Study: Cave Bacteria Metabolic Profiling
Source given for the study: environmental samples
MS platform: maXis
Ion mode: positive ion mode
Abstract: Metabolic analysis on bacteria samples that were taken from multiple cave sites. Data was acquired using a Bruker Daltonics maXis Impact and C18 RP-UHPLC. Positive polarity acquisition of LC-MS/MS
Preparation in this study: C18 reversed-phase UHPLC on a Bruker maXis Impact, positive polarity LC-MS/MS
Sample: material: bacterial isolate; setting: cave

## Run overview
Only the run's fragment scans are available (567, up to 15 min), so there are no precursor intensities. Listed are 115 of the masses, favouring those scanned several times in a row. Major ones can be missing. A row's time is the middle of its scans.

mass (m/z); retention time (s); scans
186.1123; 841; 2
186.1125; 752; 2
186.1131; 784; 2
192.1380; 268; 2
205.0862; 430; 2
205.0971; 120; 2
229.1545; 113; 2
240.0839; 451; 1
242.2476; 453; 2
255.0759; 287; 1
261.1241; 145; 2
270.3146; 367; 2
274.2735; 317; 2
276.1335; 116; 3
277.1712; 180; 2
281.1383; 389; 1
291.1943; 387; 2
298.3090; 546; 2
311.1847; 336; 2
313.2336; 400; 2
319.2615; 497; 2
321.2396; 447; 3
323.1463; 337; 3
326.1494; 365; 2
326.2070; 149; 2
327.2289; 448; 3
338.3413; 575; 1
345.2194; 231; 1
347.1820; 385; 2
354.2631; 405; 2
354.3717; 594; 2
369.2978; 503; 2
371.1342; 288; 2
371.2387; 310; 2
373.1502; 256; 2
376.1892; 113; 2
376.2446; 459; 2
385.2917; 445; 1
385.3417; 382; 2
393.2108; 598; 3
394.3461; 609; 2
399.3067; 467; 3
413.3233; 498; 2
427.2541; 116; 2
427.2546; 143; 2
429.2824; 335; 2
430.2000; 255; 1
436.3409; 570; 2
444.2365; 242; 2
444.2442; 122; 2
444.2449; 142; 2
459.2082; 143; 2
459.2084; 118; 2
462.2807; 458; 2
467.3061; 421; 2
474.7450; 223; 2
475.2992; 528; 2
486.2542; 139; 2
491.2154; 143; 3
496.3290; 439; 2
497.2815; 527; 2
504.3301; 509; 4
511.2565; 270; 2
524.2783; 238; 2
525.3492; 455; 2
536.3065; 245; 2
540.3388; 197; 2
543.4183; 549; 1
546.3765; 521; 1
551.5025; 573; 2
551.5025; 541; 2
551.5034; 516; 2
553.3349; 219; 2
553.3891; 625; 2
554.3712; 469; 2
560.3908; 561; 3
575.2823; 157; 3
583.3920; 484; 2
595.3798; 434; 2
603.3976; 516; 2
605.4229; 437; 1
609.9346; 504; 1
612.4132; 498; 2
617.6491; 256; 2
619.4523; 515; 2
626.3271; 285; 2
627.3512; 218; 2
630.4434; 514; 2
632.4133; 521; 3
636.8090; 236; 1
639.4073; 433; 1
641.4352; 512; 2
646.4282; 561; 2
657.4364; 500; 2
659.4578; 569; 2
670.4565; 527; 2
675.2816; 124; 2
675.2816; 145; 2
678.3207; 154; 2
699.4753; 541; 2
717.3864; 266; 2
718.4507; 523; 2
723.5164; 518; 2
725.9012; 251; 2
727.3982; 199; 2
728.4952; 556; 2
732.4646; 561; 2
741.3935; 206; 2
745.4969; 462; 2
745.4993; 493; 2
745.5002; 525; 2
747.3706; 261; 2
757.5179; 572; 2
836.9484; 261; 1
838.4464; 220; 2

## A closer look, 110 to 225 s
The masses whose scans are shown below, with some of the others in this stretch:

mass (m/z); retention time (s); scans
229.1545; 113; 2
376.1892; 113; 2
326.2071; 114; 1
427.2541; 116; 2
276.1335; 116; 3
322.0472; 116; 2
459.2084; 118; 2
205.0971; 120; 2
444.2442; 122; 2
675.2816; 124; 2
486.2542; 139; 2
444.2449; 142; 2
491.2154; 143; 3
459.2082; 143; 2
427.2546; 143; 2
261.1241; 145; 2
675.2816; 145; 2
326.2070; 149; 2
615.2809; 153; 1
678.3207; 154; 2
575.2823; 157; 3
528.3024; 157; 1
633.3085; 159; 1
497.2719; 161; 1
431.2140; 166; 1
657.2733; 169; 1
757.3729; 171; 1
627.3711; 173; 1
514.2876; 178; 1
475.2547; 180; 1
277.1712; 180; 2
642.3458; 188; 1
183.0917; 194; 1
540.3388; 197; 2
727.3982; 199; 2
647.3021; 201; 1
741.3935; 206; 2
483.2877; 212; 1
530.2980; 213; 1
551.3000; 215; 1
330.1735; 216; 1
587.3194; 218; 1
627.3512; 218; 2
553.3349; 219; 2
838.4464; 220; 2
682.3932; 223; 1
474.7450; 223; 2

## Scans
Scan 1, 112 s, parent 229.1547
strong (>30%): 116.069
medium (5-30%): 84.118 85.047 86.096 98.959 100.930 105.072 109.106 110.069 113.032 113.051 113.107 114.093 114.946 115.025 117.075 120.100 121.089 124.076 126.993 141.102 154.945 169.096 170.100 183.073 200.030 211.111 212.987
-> Likely formula C11H20N2O3 ([M+H]+, ion C11H21N2O3+). (p = 0.73).
Fragment ions: 169.096 C8H13N2O2+ loss of C3H8O; 141.102 C7H13N2O+ loss of C4H8O2; 124.076 C7H10NO+; 120.100 C5H14NO2+; 116.069 C5H10NO2+; 114.093 C6H12NO+; 113.107 C6H13N2+; 86.096 C5H12N+

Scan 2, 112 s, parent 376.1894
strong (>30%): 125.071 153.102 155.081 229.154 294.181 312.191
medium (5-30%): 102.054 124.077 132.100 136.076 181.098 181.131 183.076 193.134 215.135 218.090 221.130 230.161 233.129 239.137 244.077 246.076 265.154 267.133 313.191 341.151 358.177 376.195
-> Likely formula C19H25N3O5 ([M+H]+, ion C19H26N3O5+). A better scan would help confirm this. (p = 0.81).
Fragment ions: 358.177 C19H24N3O4+ loss of H2O; 341.151 C19H21N2O4+ loss of H2O + NH3; 294.181 C15H24N3O3+ loss of C4H2O2; 267.133 C13H19N2O4+; 265.154 C14H21N2O3+; 246.076 C13H12NO4+; 244.077 C17H10NO+; 239.137 C12H19N2O3+; 233.129 C13H17N2O2+; 229.154 C11H21N2O3+; 221.130 C12H17N2O2+; 193.134 C11H17N2O+; 183.076 C8H11N2O3+; 181.098 C9H13N2O2+; 155.081 C7H11N2O2+; 153.102 C8H13N2O+; 136.076 C8H10NO+; 125.071 C6H9N2O+; 124.077 C7H10NO+; 102.054 C4H8NO2+
Possible structures for C19H25N3O5 [M+H]+ (probability): Pro-Tyr-Pro, O=C(NC(Cc1ccc(O)cc1)C(=O)N1CCCC1C(=O)O)C1CCCN1 (0.45); Tyr-Pro-Pro, NC(Cc1ccc(O)cc1)C(=O)N1CCCC1C(=O)N1CCCC1C(=O)O (0.06); something else (0.49)

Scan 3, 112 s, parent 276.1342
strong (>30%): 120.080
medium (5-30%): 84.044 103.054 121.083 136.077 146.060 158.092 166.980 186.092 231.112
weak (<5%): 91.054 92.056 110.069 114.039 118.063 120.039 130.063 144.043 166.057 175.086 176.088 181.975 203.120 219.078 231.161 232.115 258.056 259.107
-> [M+H]+ of C14H17N3O3; a weak lead is Cyclo(S-Phe-S-Gln), NC(=O)CCC1NC(=O)C(Cc2ccccc2)NC1=O or something close to it. (p = 0.62).
Fragment ions: 259.107 C14H15N2O3+ loss of NH3; 231.112 C13H15N2O2+ loss of CH3NO; 186.092 C12H12NO+ loss of C2H6N2O2; 175.086 C10H11N2O+; 158.092 C6H12N3O2+; 146.060 C9H8NO+; 136.077 C8H10NO+; 120.080 C8H10N+; 103.054 C8H7+; 91.054 C7H7+; 84.044 C4H6NO+

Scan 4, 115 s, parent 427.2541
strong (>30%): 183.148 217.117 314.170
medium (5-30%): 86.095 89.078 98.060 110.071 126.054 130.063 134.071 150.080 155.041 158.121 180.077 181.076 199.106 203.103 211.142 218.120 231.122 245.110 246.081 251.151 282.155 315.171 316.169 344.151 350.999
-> Likely formula C20H34N4O6 ([M+H]+, ion C20H35N4O6+). A better scan would help confirm this. (p = 0.84).
Fragment ions: 316.169 C17H22N3O3+; 314.170 C14H24N3O5+; 217.117 C9H17N2O4+; 203.103 C8H15N2O4+; 183.148 C10H19N2O+; 181.076 C12H9N2+; 180.077 C8H10N3O2+; 134.071 C7H8N3+; 126.054 C6H8NO2+; 110.071 C5H8N3+; 98.060 C5H8NO+; 86.095 C5H12N+

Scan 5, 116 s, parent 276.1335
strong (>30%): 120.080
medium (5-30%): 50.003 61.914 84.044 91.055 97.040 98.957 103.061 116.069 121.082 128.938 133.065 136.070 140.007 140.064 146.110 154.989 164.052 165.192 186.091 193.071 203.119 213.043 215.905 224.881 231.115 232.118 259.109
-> Ion formula probably C14H18N3O3+. A better scan would help confirm this. (p = 0.71).
Fragment ions: 259.109 C14H15N2O3+ loss of NH3; 231.115 C13H15N2O2+ loss of CH3NO; 203.119 C12H15N2O+ loss of C2H3NO2; 186.091 C12H12NO+ loss of C2H6N2O2; 136.070 C3H10N3O3+; 133.065 C9H9O+; 120.080 C8H10N+; 116.069 C5H10NO2+; 97.040 C4H5N2O+; 91.055 C7H7+; 84.044 C4H6NO+; 50.003 C3N+
Possible structures for C14H17N3O3 [M+H]+ (probability): Alanyl-tryptophan, CC(N)C(=O)NC(Cc1c[nH]c2ccccc12)C(=O)O (0.24); something else (0.76)

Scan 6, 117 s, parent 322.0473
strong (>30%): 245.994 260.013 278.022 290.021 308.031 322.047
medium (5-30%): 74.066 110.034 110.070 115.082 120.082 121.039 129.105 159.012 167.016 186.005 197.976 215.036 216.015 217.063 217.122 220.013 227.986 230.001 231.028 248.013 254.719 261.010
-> Losses from the precursor: CH4O to 290.021. Candidate ion formulas, none certain: C13H12N3O5S+ 0.09.

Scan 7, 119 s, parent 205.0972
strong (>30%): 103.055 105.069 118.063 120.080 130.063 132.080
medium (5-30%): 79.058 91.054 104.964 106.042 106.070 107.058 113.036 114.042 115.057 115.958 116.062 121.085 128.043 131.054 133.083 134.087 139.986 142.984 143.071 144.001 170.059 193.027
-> Composition C11H13N2O2+; not identified further.

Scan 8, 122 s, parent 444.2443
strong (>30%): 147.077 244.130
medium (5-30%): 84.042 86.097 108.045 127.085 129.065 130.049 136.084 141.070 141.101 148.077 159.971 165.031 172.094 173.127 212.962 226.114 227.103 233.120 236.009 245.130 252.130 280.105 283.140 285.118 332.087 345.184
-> Ion formula probably C19H34N5O7+. A better scan would help confirm this. (p = 0.70).
Fragment ions: 285.118 C11H17N4O5+; 283.140 C12H19N4O4+; 252.130 C7H18N5O5+; 244.130 C10H18N3O4+; 227.103 C10H15N2O4+; 226.114 C5H16N5O5+; 173.127 C8H17N2O2+; 165.031 C7H5N2O3+; 148.077 C9H10NO+; 147.077 C5H11N2O3+; 141.070 C11H9+; 130.049 C5H8NO3+; 129.065 C5H9N2O2+; 108.045 C6H6NO+; 86.097 C5H12N+

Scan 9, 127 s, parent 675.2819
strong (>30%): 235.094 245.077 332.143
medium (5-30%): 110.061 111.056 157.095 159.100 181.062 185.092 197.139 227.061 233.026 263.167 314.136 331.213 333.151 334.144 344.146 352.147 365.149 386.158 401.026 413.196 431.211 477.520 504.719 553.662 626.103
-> Likely formula C27H42N6O14 ([M+H]+, ion C27H43N6O14+). (p = 0.86). Likely class: Polypeptides. A better scan would help confirm this.
Fragment ions: 197.139 C9H17N4O+; 185.092 C8H13N2O3+; 181.062 C8H9N2O3+; 111.056 C5H7N2O+; 110.061 C6H8NO+

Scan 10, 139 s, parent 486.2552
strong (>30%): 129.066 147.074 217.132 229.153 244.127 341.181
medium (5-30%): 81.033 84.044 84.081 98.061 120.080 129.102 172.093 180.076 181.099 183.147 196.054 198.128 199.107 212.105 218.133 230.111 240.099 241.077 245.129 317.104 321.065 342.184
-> Likely formula C21H35N5O8 ([M+H]+, ion C21H36N5O8+). A better scan would help confirm this. (p = 0.89).
Fragment ions: 341.181 C15H25N4O5+; 240.099 C10H14N3O4+; 229.153 C11H21N2O3+; 217.132 C13H17N2O+; 199.107 C9H15N2O3+; 198.128 C14H16N+; 196.054 C4H10N3O6+; 181.099 C9H13N2O2+; 180.076 C8H10N3O2+; 129.102 C6H13N2O+; 129.066 C5H9N2O2+; 120.080 C8H10N+; 98.061 C5H8NO+; 84.081 C5H10N+; 84.044 C4H6NO+; 81.033 C5H5O+

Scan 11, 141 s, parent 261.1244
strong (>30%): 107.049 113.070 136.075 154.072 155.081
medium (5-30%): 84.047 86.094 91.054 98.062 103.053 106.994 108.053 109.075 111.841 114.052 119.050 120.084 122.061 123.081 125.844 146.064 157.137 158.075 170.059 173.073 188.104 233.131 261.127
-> [M+H]+ of C14H16N2O3; a weak lead is cyclo(tyrosyl-prolyl), O=C1NC(Cc2ccc(O)cc2)C(=O)N2CCCC12 or something close to it. (p = 0.57). Likely class: Carboxylic acids and derivatives.
Fragment ions: 233.131 C13H17N2O2+ loss of CO; 173.073 C10H9N2O+ loss of C4H8O2; 170.059 C11H8NO+ loss of C3H9NO2; 155.081 C7H11N2O2+; 136.075 C8H10NO+; 123.081 C8H11O+; 122.061 C7H8NO+; 119.050 C8H7O+; 113.070 C5H9N2O+; 109.075 C6H9N2+; 107.049 C7H7O+; 103.053 C8H7+; 98.062 C5H8NO+; 91.054 C7H7+

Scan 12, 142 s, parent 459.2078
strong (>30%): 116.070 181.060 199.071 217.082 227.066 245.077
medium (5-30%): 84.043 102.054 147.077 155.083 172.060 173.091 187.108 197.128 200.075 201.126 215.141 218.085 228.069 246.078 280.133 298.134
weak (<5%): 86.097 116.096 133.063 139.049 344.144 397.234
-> Likely formula C19H30N4O9 ([M+H]+, ion C19H31N4O9+). (p = 0.98). Likely class: Carboxylic acids and derivatives.
Fragment ions: 344.144 C14H22N3O7+; 280.133 C18H18NO2+; 245.077 C9H13N2O6+; 227.066 C9H11N2O5+; 217.082 C8H13N2O5+; 201.126 C14H17O+; 199.071 C8H11N2O4+; 197.128 C10H17N2O2+; 187.108 C8H15N2O3+; 181.060 C8H9N2O3+; 173.091 C7H13N2O3+; 172.060 C7H10NO4+; 155.083 C7H11N2O2+; 147.077 C5H11N2O3+; 139.049 C6H7N2O2+; 116.070 C5H10NO2+; 102.054 C4H8NO2+; 86.097 C5H12N+
Possible structures for C19H30N4O9 [M+H]+ (probability): CC(C)C(NC(=O)C(CC(=O)O)NC(=O)C(N)CCC(=O)O)C(=O)N1CCCC1C(=O)O (in silico) (0.10); CC(C)C(NC(=O)C(CCC(=O)O)NC(=O)C(N)CC(=O)O)C(=O)N1CCCC1C(=O)O (in silico) (0.05); something else (0.85)

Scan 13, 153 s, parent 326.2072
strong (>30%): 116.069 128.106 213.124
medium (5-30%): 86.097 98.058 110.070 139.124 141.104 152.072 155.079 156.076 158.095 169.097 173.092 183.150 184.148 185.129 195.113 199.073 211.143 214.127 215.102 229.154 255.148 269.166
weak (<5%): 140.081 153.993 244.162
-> Likely formula C16H27N3O4 ([M+H]+, ion C16H28N3O4+). (p = 0.84).
Fragment ions: 255.148 C16H19N2O+; 229.154 C11H21N2O3+ loss of C5H7NO; 215.102 C9H15N2O4+; 213.124 C10H17N2O3+; 211.143 C11H19N2O2+; 199.073 C8H11N2O4+; 195.113 C10H15N2O2+; 185.129 C9H17N2O2+; 183.150 C10H19N2O+; 173.092 C7H13N2O3+; 169.097 C8H13N2O2+; 158.095 C11H12N+; 156.076 C6H10N3O2+; 152.072 C8H10NO2+; 141.104 C7H13N2O+; 140.081 C6H10N3O+; 139.124 C8H15N2+; 128.106 C7H14NO+; 116.069 C5H10NO2+; 110.070 C5H8N3+; 86.097 C5H12N+
Possible structures for C16H27N3O4 [M+H]+ (probability): Ile-Pro-Pro, CCC(C)C(N)C(=O)N1CCCC1C(=O)N1CCCC1C(=O)O (0.30); Leu-Pro-Pro, CC(C)CC(N)C(=O)N1CCCC1C(=O)N1CCCC1C(=O)O (0.26); something else (0.44)

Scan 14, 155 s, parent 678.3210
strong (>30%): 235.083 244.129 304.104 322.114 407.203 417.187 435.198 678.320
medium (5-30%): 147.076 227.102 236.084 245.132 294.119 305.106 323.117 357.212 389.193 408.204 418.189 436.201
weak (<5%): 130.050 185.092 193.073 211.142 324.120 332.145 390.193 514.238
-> Ion formula probably C29H44N9O10+. (p = 0.61).
Fragment ions: 678.320 C29H44N9O10+ precursor; 147.076 C5H11N2O3+

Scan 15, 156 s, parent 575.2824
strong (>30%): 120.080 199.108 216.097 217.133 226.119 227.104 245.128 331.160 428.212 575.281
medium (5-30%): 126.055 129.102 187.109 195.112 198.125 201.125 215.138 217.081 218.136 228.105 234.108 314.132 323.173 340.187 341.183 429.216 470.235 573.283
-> [M+H]+ of C27H38N6O8; probably NC(=O)CCC(NC(=O)C1CCCN1C(=O)C1CCCN1C(=O)C(N)Cc1ccccc1)C(=O)NC(CO)C(=O)O or a near isomer. (p = 0.73). Likely class: Polypeptides.
Fragment ions: 575.281 C27H39N6O8+ precursor; 470.235 C24H32N5O5+; 245.128 C14H17N2O2+; 234.108 C8H16N3O5+; 226.119 C10H16N3O3+; 217.133 C13H17N2O+; 216.097 C8H14N3O4+; 215.138 C10H19N2O3+; 201.125 C9H17N2O3+; 199.108 C9H15N2O3+; 198.125 C9H16N3O2+; 195.112 C10H15N2O2+; 187.109 C8H15N2O3+; 129.102 C6H13N2O+; 126.055 C6H8NO2+; 120.080 C8H10N+

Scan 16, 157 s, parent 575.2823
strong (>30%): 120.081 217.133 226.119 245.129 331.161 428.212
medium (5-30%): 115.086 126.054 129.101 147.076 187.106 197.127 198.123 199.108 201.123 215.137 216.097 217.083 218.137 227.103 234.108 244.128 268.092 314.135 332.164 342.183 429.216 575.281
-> [M+H]+ of C27H38N6O8; probably NC(=O)CCC(NC(=O)C1CCCN1C(=O)C1CCCN1C(=O)C(N)Cc1ccccc1)C(=O)NC(CO)C(=O)O or a near isomer. (p = 0.75).
Fragment ions: 575.281 C27H39N6O8+ precursor; 268.092 C11H14N3O5+; 245.129 C14H17N2O2+; 244.128 C10H18N3O4+; 234.108 C8H16N3O5+; 226.119 C10H16N3O3+; 217.133 C13H17N2O+; 216.097 C8H14N3O4+; 201.123 C9H17N2O3+; 199.108 C9H15N2O3+; 198.123 C9H16N3O2+; 147.076 C5H11N2O3+; 126.054 C6H8NO2+; 120.081 C8H10N+; 115.086 C5H11N2O+

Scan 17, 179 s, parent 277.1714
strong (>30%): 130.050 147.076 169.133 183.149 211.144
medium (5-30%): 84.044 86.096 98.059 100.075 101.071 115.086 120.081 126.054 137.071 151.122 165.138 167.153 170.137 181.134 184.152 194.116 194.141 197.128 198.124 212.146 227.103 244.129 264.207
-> By mass alone: 115.086 C5H11N2O+, 101.071 C4H9N2O+, 86.096 C5H12N+.

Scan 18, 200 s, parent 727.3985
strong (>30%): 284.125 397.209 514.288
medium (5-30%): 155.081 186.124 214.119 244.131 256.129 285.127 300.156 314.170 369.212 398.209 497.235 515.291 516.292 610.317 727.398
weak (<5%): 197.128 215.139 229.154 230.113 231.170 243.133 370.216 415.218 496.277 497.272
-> Ion formula probably C32H55N8O11+. (p = 0.88).
Fragment ions: 727.398 C32H55N8O11+ precursor; 214.119 C9H16N3O3+; 186.124 C8H16N3O2+; 155.081 C7H11N2O2+

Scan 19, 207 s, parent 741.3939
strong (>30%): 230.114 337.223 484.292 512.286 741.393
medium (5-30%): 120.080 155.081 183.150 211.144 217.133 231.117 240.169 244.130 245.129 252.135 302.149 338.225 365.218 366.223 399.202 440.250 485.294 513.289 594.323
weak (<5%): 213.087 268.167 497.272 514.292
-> [M+H]+ of C36H52N8O9; a weak lead is CCC(C)C(NC(=O)C1CCCN1C(=O)CNC(=O)C1CCCN1C(=O)C(N)Cc1ccccc1)C(=O)N1CCCC1C(=O)NC(CC(N)=O)C(=O)O or something close to it. (p = 0.55).
Fragment ions: 741.393 C36H53N8O9+ precursor; 252.135 C12H18N3O3+; 217.133 C13H17N2O+; 183.150 C10H19N2O+; 155.081 C7H11N2O2+; 120.080 C8H10N+

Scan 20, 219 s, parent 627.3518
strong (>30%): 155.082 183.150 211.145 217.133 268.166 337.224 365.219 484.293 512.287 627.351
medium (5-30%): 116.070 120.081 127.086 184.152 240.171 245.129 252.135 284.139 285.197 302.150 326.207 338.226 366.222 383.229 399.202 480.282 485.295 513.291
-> Likely formula C32H46N6O7 ([M+H]+, ion C32H47N6O7+). (p = 0.84). Likely class: Polypeptides.
Fragment ions: 627.351 C32H47N6O7+ precursor; 512.287 C27H38N5O5+; 302.150 C16H20N3O3+; 285.197 C18H25N2O+; 284.139 C16H18N3O2+; 268.166 C13H22N3O3+; 252.135 C12H18N3O3+; 245.129 C14H17N2O2+; 240.171 C12H22N3O2+; 217.133 C13H17N2O+; 211.145 C11H19N2O2+; 183.150 C10H19N2O+; 155.082 C7H11N2O2+; 127.086 C6H11N2O+; 120.081 C8H10N+; 116.070 C5H10NO2+
Possible structures for C32H46N6O7 [M+H]+ (probability): CCC(C)C(NC(=O)C1CCCN1C(=O)CNC(=O)C1CCCN1C(=O)C(N)Cc1ccccc1)C(=O)N1CCCC1C(=O)O (in silico) (0.07); CC(C)CC(NC(=O)C1CCCN1C(=O)CNC(=O)C1CCCN1C(=O)C(N)Cc1ccccc1)C(=O)N1CCCC1C(=O)O (in silico) (0.05); something else (0.88)

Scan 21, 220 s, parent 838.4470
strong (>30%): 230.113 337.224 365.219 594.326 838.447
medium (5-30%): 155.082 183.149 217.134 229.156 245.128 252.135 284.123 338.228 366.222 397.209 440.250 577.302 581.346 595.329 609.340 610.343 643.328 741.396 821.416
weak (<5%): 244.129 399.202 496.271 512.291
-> [M+H]+ of C41H59N9O10; a weak lead is CCC(C)C(NC(=O)C1CCCN1C(=O)CNC(=O)C1CCCN1C(=O)C(Cc1ccccc1)NC(=O)C1CCCN1)C(=O)N1CCCC1C(=O)NC(CC(N)=O)C(=O)O or something close to it. (p = 0.51). Likely class: Peptidomimetics.
Fragment ions: 838.447 C41H60N9O10+ precursor; 821.416 C41H57N8O10+ loss of NH3; 741.396 C36H53N8O9+ loss of C5H7NO; 217.134 C13H17N2O+; 183.149 C10H19N2O+; 155.082 C7H11N2O2+

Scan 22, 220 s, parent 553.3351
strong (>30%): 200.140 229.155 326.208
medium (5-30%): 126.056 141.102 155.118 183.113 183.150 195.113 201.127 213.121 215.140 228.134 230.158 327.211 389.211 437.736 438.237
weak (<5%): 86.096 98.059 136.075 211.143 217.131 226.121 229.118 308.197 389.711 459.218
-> [M+H]+ of C26H44N6O7; a weak lead is CCC(C)C(NC(=O)C(N)CC(N)=O)C(=O)N1CCCC1C(=O)N1CCCC1C(=O)NC(CC(C)C)C(=O)O or something close to it. (p = 0.52). Likely class: Polypeptides. A better scan would help confirm this.
Fragment ions: 326.208 C16H28N3O4+; 229.155 C11H21N2O3+; 228.134 C10H18N3O3+; 215.140 C10H19N2O3+; 211.143 C11H19N2O2+; 201.127 C14H17O+; 200.140 C9H18N3O2+; 195.113 C10H15N2O2+; 183.150 C10H19N2O+; 183.113 C9H15N2O2+; 155.118 C8H15N2O+; 141.102 C7H13N2O+; 126.056 C6H8NO2+; 86.096 C5H12N+
Possible structures for C26H44N6O7 [M+H]+ (probability): CCC(C)C(NC(=O)C(N)CC(N)=O)C(=O)N1CCCC1C(=O)N1CCCC1C(=O)NC(CC(C)C)C(=O)O (0.28); CCC(C)C(NC(=O)C1CCCN1C(=O)C1CCCN1C(=O)C(NC(=O)C(N)CC(N)=O)C(C)CC)C(=O)O (in silico) (0.08); something else (0.64)

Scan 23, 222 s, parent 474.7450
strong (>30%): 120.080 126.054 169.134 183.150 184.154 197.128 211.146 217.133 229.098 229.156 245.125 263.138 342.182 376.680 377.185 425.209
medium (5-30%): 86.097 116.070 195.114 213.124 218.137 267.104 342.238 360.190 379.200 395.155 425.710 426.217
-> By mass alone: 116.070 C5H10NO2+, 86.097 C5H12N+.

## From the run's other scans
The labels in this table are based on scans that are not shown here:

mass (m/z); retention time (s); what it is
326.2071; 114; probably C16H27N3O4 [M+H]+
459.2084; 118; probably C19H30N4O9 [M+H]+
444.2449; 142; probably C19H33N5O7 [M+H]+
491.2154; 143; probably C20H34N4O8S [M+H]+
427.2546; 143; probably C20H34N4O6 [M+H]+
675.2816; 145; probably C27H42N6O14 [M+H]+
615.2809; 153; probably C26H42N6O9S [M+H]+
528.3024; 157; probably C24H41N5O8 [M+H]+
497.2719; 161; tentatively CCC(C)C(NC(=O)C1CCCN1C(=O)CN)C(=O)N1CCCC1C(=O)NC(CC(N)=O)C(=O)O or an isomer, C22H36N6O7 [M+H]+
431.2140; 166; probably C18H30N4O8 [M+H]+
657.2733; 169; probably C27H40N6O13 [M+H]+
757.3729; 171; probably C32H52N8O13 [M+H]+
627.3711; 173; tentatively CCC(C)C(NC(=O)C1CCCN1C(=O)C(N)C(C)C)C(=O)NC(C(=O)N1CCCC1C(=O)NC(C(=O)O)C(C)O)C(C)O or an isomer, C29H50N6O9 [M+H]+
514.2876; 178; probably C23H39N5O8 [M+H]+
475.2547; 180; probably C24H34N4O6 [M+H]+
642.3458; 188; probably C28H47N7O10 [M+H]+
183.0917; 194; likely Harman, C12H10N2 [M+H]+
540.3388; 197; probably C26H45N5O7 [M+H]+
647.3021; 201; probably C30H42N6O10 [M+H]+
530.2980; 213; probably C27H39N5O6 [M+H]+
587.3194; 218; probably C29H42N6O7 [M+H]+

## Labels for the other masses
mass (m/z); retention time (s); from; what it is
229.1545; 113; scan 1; probably C11H20N2O3 [M+H]+
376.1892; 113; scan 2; probably C19H25N3O5 [M+H]+
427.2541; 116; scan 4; probably C20H34N4O6 [M+H]+
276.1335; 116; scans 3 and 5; tentatively Cyclo(S-Phe-S-Gln) or an isomer, C14H17N3O3 [M+H]+
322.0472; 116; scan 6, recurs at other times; unknown (perhaps background, or a peak's tail)
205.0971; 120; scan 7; probably C11H13N2O2+
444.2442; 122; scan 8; tentatively C19H34N5O7+
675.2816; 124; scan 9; probably C27H42N6O14 [M+H]+
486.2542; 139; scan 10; probably C21H35N5O8 [M+H]+
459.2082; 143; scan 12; probably C19H30N4O9 [M+H]+
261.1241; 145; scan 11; tentatively cyclo(tyrosyl-prolyl) or an isomer, C14H16N2O3 [M+H]+
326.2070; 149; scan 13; probably C16H27N3O4 [M+H]+
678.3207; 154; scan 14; tentatively C29H44N9O10+
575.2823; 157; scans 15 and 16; likely NC(=O)CCC(NC(=O)C1CCCN1C(=O)C1CCCN1C(=O)C(N)Cc1ccccc1)C(=O)NC(CO)C(=O)O or an isomer, C27H38N6O8 [M+H]+
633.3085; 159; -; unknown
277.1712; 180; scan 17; unknown
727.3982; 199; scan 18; tentatively C32H55N8O11+
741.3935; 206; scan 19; tentatively CCC(C)C(NC(=O)C1CCCN1C(=O)CNC(=O)C1CCCN1C(=O)C(N)Cc1ccccc1)C(=O)N1CCCC1C(=O)NC(CC(N)=O)C(=O)O or an isomer, C36H52N8O9 [M+H]+
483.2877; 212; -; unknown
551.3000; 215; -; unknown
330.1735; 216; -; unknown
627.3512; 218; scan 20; probably C32H46N6O7 [M+H]+
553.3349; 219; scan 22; tentatively CCC(C)C(NC(=O)C(N)CC(N)=O)C(=O)N1CCCC1C(=O)N1CCCC1C(=O)NC(CC(C)C)C(=O)O or an isomer, C26H44N6O7 [M+H]+
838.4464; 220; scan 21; tentatively CCC(C)C(NC(=O)C1CCCN1C(=O)CNC(=O)C1CCCN1C(=O)C(Cc1ccccc1)NC(=O)C1CCCN1)C(=O)N1CCCC1C(=O)NC(CC(N)=O)C(=O)O or an isomer, C41H59N9O10 [M+H]+
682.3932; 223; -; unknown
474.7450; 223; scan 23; unknown